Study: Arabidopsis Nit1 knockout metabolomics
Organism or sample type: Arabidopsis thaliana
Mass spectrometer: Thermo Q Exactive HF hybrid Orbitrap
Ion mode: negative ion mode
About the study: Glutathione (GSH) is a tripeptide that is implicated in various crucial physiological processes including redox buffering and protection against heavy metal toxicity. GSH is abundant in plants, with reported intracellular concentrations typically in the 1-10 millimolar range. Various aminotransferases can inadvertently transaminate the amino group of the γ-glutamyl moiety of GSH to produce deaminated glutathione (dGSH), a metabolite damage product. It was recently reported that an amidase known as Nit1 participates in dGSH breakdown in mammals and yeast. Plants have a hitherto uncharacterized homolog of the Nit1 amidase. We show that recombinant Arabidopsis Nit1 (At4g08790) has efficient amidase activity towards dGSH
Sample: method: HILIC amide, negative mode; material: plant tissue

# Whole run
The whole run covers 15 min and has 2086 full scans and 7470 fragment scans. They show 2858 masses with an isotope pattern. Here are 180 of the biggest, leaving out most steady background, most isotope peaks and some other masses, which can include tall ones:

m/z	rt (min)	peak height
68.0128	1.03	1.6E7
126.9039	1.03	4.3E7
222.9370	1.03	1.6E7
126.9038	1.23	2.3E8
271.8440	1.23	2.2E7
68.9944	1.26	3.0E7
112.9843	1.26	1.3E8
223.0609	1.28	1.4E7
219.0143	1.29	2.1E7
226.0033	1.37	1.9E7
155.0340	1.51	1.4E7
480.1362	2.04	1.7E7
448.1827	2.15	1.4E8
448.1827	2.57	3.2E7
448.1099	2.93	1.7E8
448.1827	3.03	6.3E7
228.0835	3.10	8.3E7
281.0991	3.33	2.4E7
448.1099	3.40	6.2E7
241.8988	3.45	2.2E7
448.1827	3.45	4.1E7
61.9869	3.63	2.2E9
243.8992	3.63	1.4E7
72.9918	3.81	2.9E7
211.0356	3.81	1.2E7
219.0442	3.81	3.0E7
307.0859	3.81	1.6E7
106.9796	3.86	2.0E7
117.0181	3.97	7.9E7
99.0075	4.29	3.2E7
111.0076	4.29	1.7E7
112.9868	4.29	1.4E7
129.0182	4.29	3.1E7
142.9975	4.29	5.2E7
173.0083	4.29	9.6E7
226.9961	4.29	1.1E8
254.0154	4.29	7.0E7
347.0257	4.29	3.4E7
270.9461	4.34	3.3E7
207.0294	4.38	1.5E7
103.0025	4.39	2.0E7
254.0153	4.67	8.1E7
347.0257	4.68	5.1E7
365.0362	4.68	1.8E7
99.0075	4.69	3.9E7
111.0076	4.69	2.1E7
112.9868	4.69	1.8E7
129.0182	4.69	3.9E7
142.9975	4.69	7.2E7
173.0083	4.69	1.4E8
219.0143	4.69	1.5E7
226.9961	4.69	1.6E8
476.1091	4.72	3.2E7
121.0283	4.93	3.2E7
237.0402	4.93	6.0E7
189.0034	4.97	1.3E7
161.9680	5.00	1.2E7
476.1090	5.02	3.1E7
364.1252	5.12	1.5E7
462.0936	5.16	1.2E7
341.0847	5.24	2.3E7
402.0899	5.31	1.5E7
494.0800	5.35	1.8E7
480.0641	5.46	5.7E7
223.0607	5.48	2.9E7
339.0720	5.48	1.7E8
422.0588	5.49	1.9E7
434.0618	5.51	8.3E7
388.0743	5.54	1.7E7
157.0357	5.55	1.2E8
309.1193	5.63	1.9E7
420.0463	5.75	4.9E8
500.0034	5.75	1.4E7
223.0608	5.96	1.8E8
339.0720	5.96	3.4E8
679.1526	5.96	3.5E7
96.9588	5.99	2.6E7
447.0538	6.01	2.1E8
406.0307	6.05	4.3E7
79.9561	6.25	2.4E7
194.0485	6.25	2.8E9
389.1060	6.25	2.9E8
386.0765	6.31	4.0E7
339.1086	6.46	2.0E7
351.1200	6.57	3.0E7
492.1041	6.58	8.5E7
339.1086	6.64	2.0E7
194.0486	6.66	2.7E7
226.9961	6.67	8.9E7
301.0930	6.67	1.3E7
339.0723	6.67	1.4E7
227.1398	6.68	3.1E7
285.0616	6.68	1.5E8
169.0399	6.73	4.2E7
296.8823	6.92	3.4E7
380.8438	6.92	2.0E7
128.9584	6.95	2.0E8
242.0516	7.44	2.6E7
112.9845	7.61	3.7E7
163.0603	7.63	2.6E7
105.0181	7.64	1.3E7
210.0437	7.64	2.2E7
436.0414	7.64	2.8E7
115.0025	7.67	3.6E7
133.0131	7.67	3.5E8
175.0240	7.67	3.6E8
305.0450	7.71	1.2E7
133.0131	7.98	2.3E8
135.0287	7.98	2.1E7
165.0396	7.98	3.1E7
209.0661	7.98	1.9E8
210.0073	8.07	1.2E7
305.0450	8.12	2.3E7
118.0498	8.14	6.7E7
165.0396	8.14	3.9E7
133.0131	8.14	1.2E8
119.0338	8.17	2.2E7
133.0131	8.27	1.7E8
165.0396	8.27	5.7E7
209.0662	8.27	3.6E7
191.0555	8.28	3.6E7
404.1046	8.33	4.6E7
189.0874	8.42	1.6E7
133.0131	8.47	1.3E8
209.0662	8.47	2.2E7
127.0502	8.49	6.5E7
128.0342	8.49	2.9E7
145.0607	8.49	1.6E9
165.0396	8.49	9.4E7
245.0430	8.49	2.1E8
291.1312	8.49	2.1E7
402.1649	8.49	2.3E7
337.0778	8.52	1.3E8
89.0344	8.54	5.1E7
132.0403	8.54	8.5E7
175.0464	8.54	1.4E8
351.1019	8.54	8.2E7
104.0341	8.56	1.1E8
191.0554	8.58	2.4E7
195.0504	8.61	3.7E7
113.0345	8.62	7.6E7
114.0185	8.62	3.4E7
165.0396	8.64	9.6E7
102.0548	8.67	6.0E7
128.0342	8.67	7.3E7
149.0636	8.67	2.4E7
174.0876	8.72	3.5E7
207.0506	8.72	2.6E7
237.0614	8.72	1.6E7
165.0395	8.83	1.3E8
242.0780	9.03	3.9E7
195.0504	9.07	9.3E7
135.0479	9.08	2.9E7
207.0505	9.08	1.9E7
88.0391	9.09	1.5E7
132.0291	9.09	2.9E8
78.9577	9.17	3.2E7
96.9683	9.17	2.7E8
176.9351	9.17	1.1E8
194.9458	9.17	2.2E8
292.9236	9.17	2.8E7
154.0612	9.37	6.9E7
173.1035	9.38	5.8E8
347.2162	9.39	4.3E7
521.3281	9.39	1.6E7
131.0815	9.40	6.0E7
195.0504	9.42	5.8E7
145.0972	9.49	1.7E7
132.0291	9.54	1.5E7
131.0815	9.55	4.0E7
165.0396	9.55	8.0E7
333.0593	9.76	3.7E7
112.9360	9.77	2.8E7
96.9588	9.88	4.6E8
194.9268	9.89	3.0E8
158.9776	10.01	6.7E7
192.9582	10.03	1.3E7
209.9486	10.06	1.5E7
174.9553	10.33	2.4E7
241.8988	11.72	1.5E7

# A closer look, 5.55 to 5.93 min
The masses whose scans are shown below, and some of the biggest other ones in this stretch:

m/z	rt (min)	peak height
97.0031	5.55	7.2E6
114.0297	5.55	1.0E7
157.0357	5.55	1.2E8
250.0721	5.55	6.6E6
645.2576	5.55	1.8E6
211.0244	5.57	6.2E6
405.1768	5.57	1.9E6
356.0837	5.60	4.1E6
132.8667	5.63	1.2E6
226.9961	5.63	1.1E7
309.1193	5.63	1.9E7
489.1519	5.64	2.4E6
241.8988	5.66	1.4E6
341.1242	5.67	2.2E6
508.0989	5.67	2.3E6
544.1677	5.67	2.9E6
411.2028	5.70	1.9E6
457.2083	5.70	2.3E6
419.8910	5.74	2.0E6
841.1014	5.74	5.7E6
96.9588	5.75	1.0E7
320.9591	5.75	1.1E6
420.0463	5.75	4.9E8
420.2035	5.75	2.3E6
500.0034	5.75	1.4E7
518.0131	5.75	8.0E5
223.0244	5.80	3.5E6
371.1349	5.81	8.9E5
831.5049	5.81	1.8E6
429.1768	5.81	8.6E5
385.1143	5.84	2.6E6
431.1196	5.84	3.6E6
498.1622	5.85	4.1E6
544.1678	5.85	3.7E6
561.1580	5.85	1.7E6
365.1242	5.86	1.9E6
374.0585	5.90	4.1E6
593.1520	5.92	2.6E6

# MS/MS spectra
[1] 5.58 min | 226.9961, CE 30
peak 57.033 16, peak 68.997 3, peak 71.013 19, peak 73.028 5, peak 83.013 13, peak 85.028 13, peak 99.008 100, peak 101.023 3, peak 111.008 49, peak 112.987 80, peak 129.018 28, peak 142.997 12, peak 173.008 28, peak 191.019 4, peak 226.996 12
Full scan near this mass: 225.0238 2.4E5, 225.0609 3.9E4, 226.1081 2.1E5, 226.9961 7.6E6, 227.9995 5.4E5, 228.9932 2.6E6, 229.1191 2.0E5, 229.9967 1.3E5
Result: Ion C6H8ClO7-, likely [M-H]- of C6H9ClO7; structure open. Confidence 0.81.
Ranked candidates:
O=C1OC(C(O)CO)C2(O)OC12O as [M+Cl]- (8%)
5-[(1S)-1,2-dihydroxyethyl]-4-hydroperoxyoxolane-2,3-dione, O=C1OC(C(O)CO)C(OO)C1=O as [M+Cl]- (7%)
5-[(1S)-1,2-dihydroxyethyl]-3,3-dihydroxyoxolane-2,4-dione, O=C1OC(C(O)CO)C(=O)C1(O)O as [M+Cl]- (6%)
O=C(O)C(O)C(O)C(Cl)C(O)C(=O)O as [M-H]- (in silico) (4%)
not listed (75%)
Fragment ions:
226.996 C6H8ClO7- precursor
173.008 C6H5O6-
142.997 C5H3O5-
129.018 C5H5O4-
112.987 C4HO4-
111.008 C5H3O3-
99.008 C4H3O3-
85.028 C4H5O2-
83.013 C4H3O2-
73.028 C3H5O2-
71.013 C3H3O2-
57.033 C3H5O-

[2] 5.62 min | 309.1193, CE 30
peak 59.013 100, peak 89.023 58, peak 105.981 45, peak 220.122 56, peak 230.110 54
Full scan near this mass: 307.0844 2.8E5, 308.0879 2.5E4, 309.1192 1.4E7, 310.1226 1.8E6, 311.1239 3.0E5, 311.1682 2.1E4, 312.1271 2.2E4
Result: Tentative composition C12H21O9-. Confidence 0.65.
Ranked candidates for C12H22O9 [M-H]-:
CC1OC(OC2C(O)C(O)OC(CO)C2O)C(O)CC1O (33%)
OCC1OC(OC2CC(O)C(O)C(CO)O2)CC(O)C1O (8%)
not listed (59%)
Fragment ions:
89.023 C3H5O3-
59.013 C2H3O2-

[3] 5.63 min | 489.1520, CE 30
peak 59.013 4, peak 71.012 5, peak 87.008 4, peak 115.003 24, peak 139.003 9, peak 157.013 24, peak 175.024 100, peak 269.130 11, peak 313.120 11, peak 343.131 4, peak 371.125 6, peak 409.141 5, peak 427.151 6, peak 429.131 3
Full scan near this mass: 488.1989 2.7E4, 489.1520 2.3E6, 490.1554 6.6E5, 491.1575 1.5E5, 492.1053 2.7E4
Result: Tentative formulas, best first: C21H30O11P-, score 0.71. If right, neutral C21H31O11P, [M-H]-. Under C21H30O11P-: fragments: 427.151 C20H28O8P-, 409.141 C20H26O7P-, 371.125 C17H24O7P-, 313.120 C15H22O5P-, 269.130 C14H22O3P-, 175.024 C6H7O6-, 157.013 C6H5O5-, 115.003 C4H3O4-, 87.008 C3H3O3-, 71.012 C3H3O2-. Precursor loses C6H8O6 to 313.120.

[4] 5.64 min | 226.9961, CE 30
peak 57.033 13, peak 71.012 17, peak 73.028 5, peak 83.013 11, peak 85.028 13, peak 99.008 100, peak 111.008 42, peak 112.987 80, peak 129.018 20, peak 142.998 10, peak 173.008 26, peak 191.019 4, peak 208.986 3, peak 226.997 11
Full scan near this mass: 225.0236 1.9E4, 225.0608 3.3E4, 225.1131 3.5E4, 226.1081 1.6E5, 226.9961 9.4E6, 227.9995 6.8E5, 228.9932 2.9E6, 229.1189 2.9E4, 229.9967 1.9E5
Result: Ion C6H8ClO7-, likely [M-H]- of C6H9ClO7; structure open. Confidence 0.81.
Ranked candidates:
O=C1OC(C(O)CO)C2(O)OC12O as [M+Cl]- (8%)
5-[(1S)-1,2-dihydroxyethyl]-4-hydroperoxyoxolane-2,3-dione, O=C1OC(C(O)CO)C(OO)C1=O as [M+Cl]- (7%)
5-[(1S)-1,2-dihydroxyethyl]-3,3-dihydroxyoxolane-2,4-dione, O=C1OC(C(O)CO)C(=O)C1(O)O as [M+Cl]- (6%)
O=C(O)C(O)C(O)C(Cl)C(O)C(=O)O as [M-H]- (in silico) (4%)
not listed (75%)
Fragment ions:
226.997 C6H8ClO7- precursor
173.008 C6H5O6-
142.998 C5H3O5-
129.018 C5H5O4-
112.987 C4HO4-
111.008 C5H3O3-
99.008 C4H3O3-
85.028 C4H5O2-
83.013 C4H3O2-
73.028 C3H5O2-
71.012 C3H3O2-
57.033 C3H5O-

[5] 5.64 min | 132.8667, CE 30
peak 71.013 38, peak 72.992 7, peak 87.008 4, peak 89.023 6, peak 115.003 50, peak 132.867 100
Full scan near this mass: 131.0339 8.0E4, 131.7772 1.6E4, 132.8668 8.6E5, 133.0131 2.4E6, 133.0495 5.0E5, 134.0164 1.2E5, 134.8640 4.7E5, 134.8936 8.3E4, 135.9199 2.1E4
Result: Not annotated. The spectrum may be mixed.

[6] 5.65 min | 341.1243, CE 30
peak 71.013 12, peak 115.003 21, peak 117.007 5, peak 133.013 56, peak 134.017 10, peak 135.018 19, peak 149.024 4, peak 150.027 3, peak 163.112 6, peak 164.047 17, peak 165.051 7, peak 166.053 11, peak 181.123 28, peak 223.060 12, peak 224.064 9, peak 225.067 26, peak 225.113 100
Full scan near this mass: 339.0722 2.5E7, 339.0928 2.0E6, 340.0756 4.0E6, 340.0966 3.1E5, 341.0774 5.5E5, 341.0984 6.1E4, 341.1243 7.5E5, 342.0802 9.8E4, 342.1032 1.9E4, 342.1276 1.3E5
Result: Ion C16H21O8-, likely [M-H]- of C16H22O8; structure open.

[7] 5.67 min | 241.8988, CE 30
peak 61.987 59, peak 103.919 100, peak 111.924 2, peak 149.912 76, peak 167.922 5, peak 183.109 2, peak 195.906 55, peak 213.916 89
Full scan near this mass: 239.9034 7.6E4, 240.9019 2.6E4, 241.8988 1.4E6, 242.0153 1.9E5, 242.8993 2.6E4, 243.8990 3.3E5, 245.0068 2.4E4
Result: Reads as inorganic or metal-containing ion. Confidence 0.80.

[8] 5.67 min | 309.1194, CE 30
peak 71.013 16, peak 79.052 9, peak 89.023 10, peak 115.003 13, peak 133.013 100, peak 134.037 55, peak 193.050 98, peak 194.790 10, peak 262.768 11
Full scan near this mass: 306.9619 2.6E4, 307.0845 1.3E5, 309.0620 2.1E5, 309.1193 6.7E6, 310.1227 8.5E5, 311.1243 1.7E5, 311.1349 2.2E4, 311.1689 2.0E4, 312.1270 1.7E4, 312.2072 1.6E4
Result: Ion C12H21O9-, likely [M-H]- of C12H22O9; structure open. A better scan would help confirm this. Confidence 0.78.
Ranked candidates:
CC1OC(OC2C(O)C(O)OC(CO)C2O)C(O)CC1O as [M-H]- (25%)
CC(=O)CC(C)OC1OC(CO)C(O)C(O)C1O as [M+HCOO]- (3%)
not listed (72%)
Fragment ions:
193.050 C10H9O4-
134.037 C8H6O2-•
133.013 C4H5O5-
115.003 C4H3O4-
89.023 C3H5O3-
71.013 C3H3O2-

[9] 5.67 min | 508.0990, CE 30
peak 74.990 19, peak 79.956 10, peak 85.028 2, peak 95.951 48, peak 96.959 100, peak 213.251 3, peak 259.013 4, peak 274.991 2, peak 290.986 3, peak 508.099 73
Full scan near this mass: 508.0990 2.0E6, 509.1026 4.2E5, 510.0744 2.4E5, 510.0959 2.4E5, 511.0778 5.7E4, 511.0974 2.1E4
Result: No annotation.

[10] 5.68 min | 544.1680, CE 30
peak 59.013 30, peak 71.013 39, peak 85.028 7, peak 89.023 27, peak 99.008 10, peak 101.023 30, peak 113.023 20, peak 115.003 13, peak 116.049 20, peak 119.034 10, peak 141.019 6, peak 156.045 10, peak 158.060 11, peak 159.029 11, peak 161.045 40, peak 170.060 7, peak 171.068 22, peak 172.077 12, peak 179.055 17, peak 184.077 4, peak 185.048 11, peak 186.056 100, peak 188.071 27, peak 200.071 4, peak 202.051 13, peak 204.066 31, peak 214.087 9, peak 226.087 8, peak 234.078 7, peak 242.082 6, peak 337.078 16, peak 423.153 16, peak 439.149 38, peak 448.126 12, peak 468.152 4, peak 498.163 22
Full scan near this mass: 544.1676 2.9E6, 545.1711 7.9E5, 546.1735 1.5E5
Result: Tentative composition C23H30NO14-. Confidence 0.56.
Fragment ions:
337.078 C15H15NO8-•
204.066 C11H10NO3-
188.071 C11H10NO2-
186.056 C11H8NO2-
179.055 C6H11O6-
171.068 C11H9NO-•
170.060 C11H8NO-
161.045 C6H9O5-
159.029 C6H7O5-
158.060 C10H8NO-
156.045 C10H6NO-
141.019 C6H5O4-
119.034 C4H7O4-
116.049 C8H6N-
115.003 C4H3O4-
113.023 C5H5O3-
101.023 C4H5O3-
99.008 C4H3O3-
89.023 C3H5O3-
85.028 C4H5O2-
71.013 C3H3O2-
59.013 C2H3O2-

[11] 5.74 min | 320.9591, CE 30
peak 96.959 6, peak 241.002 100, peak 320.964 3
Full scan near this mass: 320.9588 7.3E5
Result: Ion C6H9O11S2-, likely [M-H]- of C6H10O11S2; structure open.

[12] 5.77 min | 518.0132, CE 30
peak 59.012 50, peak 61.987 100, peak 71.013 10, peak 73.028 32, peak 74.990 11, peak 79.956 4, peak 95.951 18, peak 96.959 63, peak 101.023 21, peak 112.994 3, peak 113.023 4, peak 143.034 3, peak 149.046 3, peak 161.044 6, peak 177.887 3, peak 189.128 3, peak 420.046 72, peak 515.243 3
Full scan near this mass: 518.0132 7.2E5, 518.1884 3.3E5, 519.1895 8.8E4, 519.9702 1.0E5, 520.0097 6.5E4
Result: Small ions: 101.023 C4H5O3-, 73.028 C3H5O2-, 71.013 C3H3O2-, 59.012 C2H3O2-.

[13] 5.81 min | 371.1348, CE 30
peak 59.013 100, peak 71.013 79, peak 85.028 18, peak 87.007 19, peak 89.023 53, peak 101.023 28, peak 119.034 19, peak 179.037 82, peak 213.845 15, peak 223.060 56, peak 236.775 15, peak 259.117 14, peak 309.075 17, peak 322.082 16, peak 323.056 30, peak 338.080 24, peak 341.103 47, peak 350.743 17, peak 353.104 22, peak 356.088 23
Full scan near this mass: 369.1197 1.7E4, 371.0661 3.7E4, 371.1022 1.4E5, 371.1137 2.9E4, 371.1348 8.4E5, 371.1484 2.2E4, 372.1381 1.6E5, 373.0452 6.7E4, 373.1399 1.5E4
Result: Tentative composition C17H23O9-. Confidence 0.73.
Fragment ions:
259.117 C12H19O6-
223.060 C11H11O5-
119.034 C4H7O4-
101.023 C4H5O3-
89.023 C3H5O3-
87.007 C3H3O3-
85.028 C4H5O2-
71.013 C3H3O2-
59.013 C2H3O2-

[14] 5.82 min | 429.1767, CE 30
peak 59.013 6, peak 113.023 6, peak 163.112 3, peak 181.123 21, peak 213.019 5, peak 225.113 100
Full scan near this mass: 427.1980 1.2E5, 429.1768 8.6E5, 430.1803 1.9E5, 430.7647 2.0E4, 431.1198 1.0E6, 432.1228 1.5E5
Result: Ion C20H29O10-, likely [M-H]- of C20H30O10; structure open.

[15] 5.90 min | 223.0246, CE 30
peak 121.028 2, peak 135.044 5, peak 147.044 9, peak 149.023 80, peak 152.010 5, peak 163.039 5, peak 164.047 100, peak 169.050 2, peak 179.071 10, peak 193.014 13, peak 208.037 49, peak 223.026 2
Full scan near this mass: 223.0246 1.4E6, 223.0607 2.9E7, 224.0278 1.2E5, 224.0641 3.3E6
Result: Ion C10H7O6-, likely [M-H]- of C10H8O6; structure open. Some main peaks are unassigned, so the spectrum may be mixed. The spectrum may be mixed.

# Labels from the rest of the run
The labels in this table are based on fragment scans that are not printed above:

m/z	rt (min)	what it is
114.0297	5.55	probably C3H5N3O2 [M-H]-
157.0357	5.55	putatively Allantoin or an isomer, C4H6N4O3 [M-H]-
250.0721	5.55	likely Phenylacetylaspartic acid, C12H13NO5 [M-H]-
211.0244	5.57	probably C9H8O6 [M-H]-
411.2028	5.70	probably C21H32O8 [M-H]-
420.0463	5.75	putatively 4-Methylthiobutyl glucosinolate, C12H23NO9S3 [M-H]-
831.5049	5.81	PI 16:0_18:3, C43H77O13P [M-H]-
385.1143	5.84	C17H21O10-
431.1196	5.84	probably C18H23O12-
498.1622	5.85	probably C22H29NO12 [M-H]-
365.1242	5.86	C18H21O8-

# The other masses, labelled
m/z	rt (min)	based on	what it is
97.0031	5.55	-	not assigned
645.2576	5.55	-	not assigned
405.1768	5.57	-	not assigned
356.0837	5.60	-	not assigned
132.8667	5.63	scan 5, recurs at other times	not assigned (perhaps background, or a peak's tail)
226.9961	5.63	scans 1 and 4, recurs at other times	probably C6H9ClO7 [M-H]- (perhaps background, or a peak's tail)
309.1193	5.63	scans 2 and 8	probably C12H22O9 [M-H]-
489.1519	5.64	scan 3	not assigned
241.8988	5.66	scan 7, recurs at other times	probably an inorganic or metal-containing ion (perhaps background, or a peak's tail)
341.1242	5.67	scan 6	probably C16H22O8 [M-H]-
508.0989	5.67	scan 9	not assigned
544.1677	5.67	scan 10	tentatively C23H30NO14-
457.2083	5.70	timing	probably [M+HCOO]- of the molecule that gives 411.2028 (C21H32O8)
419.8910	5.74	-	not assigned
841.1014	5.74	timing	probably [2M-H]- of the molecule that gives 420.0463 (putatively 4-Methylthiobutyl glucosinolate)
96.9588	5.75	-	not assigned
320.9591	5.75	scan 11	probably C6H10O11S2 [M-H]-
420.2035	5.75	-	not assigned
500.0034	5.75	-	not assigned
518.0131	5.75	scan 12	not assigned
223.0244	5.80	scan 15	probably C10H8O6 [M-H]- (the spectrum may be mixed)
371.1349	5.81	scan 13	tentatively C17H23O9-
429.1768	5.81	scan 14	probably C20H30O10 [M-H]-
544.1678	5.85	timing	probably [M+HCOO]- of the molecule that gives 498.1622 (C22H29NO12)
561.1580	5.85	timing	probably [M+NO3]- of the molecule that gives 498.1622 (C22H29NO12)
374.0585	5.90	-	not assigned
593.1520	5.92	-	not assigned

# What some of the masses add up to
- At 5.70 min, 2 masses probably come from one molecule, C21H32O8: 411.2028 [M-H]- and 457.2083 [M+HCOO]-.
- At 5.75 min, 2 masses probably come from one molecule, putatively 4-Methylthiobutyl glucosinolate (C12H23NO9S3): 420.0463 [M-H]- and 841.1014 [2M-H]-.
- At 5.85 min, 3 masses probably come from one molecule, C22H29NO12: 498.1622 [M-H]-, 544.1678 [M+HCOO]- and 561.1580 [M+NO3]-.